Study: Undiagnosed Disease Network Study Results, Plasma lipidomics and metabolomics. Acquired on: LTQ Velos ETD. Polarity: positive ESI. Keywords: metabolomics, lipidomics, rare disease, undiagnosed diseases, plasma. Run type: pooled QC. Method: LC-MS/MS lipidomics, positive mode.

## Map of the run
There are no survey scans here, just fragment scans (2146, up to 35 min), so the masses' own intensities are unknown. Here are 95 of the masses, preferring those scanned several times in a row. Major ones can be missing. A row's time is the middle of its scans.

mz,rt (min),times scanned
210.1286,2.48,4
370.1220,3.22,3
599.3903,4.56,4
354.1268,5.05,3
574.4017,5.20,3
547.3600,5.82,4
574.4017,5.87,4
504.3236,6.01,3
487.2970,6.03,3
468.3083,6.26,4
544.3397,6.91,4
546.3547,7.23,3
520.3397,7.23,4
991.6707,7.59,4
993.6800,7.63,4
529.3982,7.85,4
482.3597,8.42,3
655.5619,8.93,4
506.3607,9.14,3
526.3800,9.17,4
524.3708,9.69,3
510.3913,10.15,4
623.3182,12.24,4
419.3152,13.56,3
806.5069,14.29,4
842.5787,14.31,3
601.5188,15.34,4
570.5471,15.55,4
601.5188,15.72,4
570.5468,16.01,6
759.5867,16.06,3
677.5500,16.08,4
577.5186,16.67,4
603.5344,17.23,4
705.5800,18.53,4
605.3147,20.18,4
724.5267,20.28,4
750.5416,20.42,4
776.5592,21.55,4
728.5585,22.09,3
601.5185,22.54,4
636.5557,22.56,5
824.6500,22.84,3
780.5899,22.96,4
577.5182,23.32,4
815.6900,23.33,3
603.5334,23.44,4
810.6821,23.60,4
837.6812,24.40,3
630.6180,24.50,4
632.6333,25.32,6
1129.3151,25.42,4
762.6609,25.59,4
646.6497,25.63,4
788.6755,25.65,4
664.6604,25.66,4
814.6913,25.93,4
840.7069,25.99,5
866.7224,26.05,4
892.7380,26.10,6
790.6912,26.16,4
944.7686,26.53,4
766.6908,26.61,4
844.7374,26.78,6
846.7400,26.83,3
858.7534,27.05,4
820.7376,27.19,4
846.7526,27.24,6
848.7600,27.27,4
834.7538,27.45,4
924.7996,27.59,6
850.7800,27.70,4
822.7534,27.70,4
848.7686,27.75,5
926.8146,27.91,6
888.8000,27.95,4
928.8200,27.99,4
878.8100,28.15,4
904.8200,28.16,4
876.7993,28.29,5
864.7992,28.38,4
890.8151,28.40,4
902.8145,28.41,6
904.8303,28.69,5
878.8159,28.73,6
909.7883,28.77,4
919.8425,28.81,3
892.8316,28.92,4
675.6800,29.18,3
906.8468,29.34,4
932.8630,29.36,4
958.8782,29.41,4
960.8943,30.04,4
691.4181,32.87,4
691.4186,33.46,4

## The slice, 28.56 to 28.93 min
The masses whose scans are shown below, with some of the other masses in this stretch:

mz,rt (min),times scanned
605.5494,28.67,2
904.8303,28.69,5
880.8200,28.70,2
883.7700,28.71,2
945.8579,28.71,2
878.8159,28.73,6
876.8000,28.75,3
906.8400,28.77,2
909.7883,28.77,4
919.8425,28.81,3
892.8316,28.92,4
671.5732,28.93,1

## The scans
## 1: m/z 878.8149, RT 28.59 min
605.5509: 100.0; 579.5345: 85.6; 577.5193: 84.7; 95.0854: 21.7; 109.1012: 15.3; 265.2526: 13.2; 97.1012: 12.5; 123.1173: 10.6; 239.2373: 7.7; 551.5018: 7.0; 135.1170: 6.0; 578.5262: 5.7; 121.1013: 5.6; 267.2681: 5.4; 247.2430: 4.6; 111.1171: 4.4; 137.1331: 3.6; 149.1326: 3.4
Level 3: TG 52:1 | C55H104O6 | [M+NH4]+. Sum composition; the individual chains are not resolved.
Peak formulas, by exact mass: 95.0854: C7H11+; 97.1012: C7H13+; 109.1012: C8H13+; 111.1171: C8H15+; 121.1013: C9H13+; 123.1173: C9H15+; 135.1170: C10H15+; 239.2373: C16H31O+; 247.2430: C18H31+; 265.2526: C18H33O+; 267.2681: C18H35O+; 551.5018: C35H67O4+; 577.5193: C37H69O4+; 579.5345: C37H71O4+; 605.5509: C39H73O4+

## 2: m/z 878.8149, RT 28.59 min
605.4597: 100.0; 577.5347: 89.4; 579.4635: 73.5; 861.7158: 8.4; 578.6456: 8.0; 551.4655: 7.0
Ion formula probably C55H108NO6+. Much of the strong signal is not assigned to this ion.

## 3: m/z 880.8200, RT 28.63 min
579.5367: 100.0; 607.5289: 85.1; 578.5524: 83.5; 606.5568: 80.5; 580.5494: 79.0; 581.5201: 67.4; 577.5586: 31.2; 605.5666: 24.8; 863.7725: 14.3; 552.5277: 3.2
Ion formula probably C55H108NO6+. What was isolated is the M+2 isotope of that ion. Confidence 0.72.

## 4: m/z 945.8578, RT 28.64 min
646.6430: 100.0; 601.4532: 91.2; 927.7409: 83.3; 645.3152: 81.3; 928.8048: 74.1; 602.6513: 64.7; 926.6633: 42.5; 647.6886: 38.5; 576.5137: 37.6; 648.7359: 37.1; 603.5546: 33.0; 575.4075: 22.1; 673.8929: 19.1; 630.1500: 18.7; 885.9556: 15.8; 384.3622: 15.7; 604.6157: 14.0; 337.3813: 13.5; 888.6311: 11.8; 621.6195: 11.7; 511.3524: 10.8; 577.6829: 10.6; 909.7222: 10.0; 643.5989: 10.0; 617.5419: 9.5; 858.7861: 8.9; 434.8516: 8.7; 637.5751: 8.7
Ion formula probably C59H113N2O6+. Another ion of the same compound would help confirm this.

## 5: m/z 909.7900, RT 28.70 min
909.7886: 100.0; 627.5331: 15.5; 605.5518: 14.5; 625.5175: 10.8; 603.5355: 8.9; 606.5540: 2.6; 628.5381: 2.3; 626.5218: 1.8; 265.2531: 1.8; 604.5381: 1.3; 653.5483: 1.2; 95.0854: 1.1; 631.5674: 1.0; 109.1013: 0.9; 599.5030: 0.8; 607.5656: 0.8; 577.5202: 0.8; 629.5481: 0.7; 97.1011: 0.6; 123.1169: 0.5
Ion C57H106NaO6+, likely [M+Na]+ of C57H106O6; structure open. Confidence 0.96. Likely class: Glycerolipids.
Peak formulas, by exact mass: 95.0854: C7H11+; 109.1013: C8H13+; 265.2531: C18H33O+; 577.5202: C37H69O4+; 605.5518: C39H73O4+; 625.5175: C39H70NaO4+; 631.5674: C41H75O4+; 653.5483: C41H74NaO4+; 909.7886: precursor

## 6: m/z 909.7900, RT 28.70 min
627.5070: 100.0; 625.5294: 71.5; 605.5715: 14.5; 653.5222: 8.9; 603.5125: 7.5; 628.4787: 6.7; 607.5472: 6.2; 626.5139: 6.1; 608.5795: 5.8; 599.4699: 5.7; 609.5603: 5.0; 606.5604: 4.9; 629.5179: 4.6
Ion formula probably C57H106NaO6+. Another ion of the same compound would help confirm this. Much of the strong signal is not assigned to this ion.

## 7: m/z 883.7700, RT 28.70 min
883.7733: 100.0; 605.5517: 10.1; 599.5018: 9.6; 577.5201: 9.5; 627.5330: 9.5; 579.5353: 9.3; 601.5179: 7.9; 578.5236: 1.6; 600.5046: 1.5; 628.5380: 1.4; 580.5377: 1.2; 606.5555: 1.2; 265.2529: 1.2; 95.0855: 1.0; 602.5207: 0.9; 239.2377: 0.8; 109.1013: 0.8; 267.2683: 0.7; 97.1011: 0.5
Elutes with scan 1, and together they fit one molecule, C55H104O6, as [M+NH4]+ there and [M+Na]+ here. That would make the ion C55H104NaO6+.
Peak formulas, by exact mass: 95.0855: C7H11+; 97.1011: C7H13+; 109.1013: C8H13+; 239.2377: C16H31O+; 265.2529: C18H33O+; 267.2683: C18H35O+; 577.5201: C37H69O4+; 599.5018: C37H68NaO4+; 605.5517: C39H73O4+; 627.5330: C39H72NaO4+; 883.7733: precursor

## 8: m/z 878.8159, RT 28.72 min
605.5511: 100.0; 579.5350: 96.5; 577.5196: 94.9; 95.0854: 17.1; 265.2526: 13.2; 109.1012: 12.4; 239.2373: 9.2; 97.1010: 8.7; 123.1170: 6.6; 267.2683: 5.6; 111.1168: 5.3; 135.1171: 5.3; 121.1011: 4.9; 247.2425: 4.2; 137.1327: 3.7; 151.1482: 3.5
[M+NH4]+ of TG 52:1, C55H104O6 (rule-based lipid annotation).
Peak formulas, by exact mass: 95.0854: C7H11+; 97.1010: C7H13+; 109.1012: C8H13+; 111.1168: C8H15+; 121.1011: C9H13+; 123.1170: C9H15+; 135.1171: C10H15+; 239.2373: C16H31O+; 247.2425: C18H31+; 265.2526: C18H33O+; 267.2683: C18H35O+; 577.5196: C37H69O4+; 579.5350: C37H71O4+; 605.5511: C39H73O4+

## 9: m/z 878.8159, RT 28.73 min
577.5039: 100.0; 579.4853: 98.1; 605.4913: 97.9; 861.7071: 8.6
Ion formula probably C55H108NO6+. This scan alone may not settle the call.

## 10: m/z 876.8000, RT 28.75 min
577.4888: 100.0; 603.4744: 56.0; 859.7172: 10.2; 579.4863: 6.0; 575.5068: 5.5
Ion formula probably C55H106NO6+. This scan alone may not settle the call. Much of the strong signal is not assigned to this ion.

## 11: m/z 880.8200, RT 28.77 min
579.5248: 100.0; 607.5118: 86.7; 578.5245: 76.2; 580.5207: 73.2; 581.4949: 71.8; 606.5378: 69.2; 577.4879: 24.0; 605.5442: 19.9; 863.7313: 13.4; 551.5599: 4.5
Ion formula probably C55H108NO6+. What was isolated is the M+2 isotope of that ion.

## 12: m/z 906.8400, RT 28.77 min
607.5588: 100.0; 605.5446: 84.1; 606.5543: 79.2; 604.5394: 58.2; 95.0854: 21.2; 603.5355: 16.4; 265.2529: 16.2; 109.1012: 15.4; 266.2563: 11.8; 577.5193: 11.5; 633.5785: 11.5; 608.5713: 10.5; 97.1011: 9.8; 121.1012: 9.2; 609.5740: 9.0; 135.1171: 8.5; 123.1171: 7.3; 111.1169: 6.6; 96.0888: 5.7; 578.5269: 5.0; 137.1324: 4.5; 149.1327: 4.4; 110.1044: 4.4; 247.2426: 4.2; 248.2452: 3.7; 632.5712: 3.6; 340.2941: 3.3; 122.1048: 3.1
Composition C57H110NO6+; not identified further. What was isolated is the M+2 isotope of that ion.

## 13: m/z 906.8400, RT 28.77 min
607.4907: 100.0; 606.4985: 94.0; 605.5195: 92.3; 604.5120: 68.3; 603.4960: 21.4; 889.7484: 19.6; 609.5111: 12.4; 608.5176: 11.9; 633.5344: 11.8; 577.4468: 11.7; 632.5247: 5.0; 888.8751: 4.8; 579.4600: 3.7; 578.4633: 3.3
Ion formula probably C57H110NO6+. What was isolated is the M+2 isotope of that ion.

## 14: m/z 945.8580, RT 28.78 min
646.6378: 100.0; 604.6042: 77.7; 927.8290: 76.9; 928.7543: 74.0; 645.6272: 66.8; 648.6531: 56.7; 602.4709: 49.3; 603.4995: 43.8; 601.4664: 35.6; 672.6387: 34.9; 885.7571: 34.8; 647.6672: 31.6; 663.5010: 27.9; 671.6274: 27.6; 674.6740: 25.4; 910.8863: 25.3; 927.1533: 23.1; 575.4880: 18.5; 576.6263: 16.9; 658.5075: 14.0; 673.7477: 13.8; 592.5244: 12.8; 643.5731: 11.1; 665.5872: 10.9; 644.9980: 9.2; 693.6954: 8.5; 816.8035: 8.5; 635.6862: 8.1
Ion formula probably C59H113N2O6+. Another ion of the same compound would help confirm this. Confidence 0.69.
Peak formulas, by exact mass: 603.4995: C38H67O5+; 604.6042: C40H78NO2+; 645.6272: C42H81N2O2+; 671.6274: C40H83N2O5+; 927.8290: C59H109NO6+•

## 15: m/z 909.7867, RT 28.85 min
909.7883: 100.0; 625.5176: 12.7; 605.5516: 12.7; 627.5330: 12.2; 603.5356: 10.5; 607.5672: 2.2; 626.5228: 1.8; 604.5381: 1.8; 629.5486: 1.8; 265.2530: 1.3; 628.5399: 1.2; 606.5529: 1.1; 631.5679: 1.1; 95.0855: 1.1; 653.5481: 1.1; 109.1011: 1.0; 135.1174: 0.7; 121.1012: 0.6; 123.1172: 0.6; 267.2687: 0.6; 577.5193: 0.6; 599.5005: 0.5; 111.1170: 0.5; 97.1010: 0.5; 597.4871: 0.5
Ion C57H106NaO6+, likely [M+Na]+ of C57H106O6; structure open. Confidence 0.95. Likely class: Glycerolipids.
Peak formulas, by exact mass: 95.0855: C7H11+; 109.1011: C8H13+; 111.1170: C8H15+; 121.1012: C9H13+; 123.1172: C9H15+; 135.1174: C10H15+; 265.2530: C18H33O+; 267.2687: C18H35O+; 599.5005: C37H68NaO4+; 605.5516: C39H73O4+; 607.5672: C39H75O4+; 625.5176: C39H70NaO4+; 631.5679: C41H75O4+; 653.5481: C41H74NaO4+; 909.7883: precursor

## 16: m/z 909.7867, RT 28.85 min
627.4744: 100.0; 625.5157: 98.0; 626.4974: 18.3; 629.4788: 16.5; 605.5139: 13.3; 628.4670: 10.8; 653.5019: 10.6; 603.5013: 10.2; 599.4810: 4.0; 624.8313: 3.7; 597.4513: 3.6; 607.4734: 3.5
Composition C57H106NaO6+; not identified further. This scan alone may not settle the call.

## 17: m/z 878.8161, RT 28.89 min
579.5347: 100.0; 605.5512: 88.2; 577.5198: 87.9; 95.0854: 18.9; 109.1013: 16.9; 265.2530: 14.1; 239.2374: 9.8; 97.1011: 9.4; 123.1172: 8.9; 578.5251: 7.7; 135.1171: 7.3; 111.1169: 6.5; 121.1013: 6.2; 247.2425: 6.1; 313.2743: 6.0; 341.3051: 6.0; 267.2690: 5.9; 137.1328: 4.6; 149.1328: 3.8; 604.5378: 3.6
triacylglycerol; TG 52:1; C55H104O6; [M+NH4]+. Sum composition; the individual chains are not resolved.
Peak formulas, by exact mass: 95.0854: C7H11+; 97.1011: C7H13+; 109.1013: C8H13+; 111.1169: C8H15+; 121.1013: C9H13+; 123.1172: C9H15+; 135.1171: C10H15+; 137.1328: C10H17+; 239.2374: C16H31O+; 247.2425: C18H31+; 265.2530: C18H33O+; 267.2690: C18H35O+; 313.2743: C19H37O3+; 341.3051: C21H41O3+; 577.5198: C37H69O4+; 579.5347: C37H71O4+; 605.5512: C39H73O4+

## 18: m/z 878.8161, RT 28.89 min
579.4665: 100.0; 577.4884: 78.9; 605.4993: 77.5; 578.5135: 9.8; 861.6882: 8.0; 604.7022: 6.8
Ion formula probably C55H108NO6+. Much of the strong signal is not assigned to this ion.

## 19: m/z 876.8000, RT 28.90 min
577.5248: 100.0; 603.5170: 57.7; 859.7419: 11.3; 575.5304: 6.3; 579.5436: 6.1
Ion formula probably C55H106NO6+.

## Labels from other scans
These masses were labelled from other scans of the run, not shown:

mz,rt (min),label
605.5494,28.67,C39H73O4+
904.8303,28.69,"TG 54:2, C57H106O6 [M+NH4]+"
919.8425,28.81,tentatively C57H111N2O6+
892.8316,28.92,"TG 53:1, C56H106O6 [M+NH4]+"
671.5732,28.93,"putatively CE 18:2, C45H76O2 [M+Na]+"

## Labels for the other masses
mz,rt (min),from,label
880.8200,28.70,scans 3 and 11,perhaps an isotope peak of C55H108NO6+
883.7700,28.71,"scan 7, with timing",probably [M+Na]+ of the molecule that gives 878.8159 (TG 52:1)
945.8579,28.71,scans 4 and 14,tentatively C59H113N2O6+
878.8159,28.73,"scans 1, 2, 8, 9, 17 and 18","TG 52:1, C55H104O6 [M+NH4]+"
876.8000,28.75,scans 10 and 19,tentatively C55H106NO6+ (the spectrum may be mixed)
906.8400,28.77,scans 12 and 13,perhaps an isotope peak of C57H110NO6+
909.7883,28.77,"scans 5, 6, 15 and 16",probably C57H106O6 [M+Na]+

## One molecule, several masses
- At 28.73 min, 2 masses probably come from one molecule, TG 52:1 (C55H104O6): 878.8159 [M+NH4]+ and 883.7700 [M+Na]+.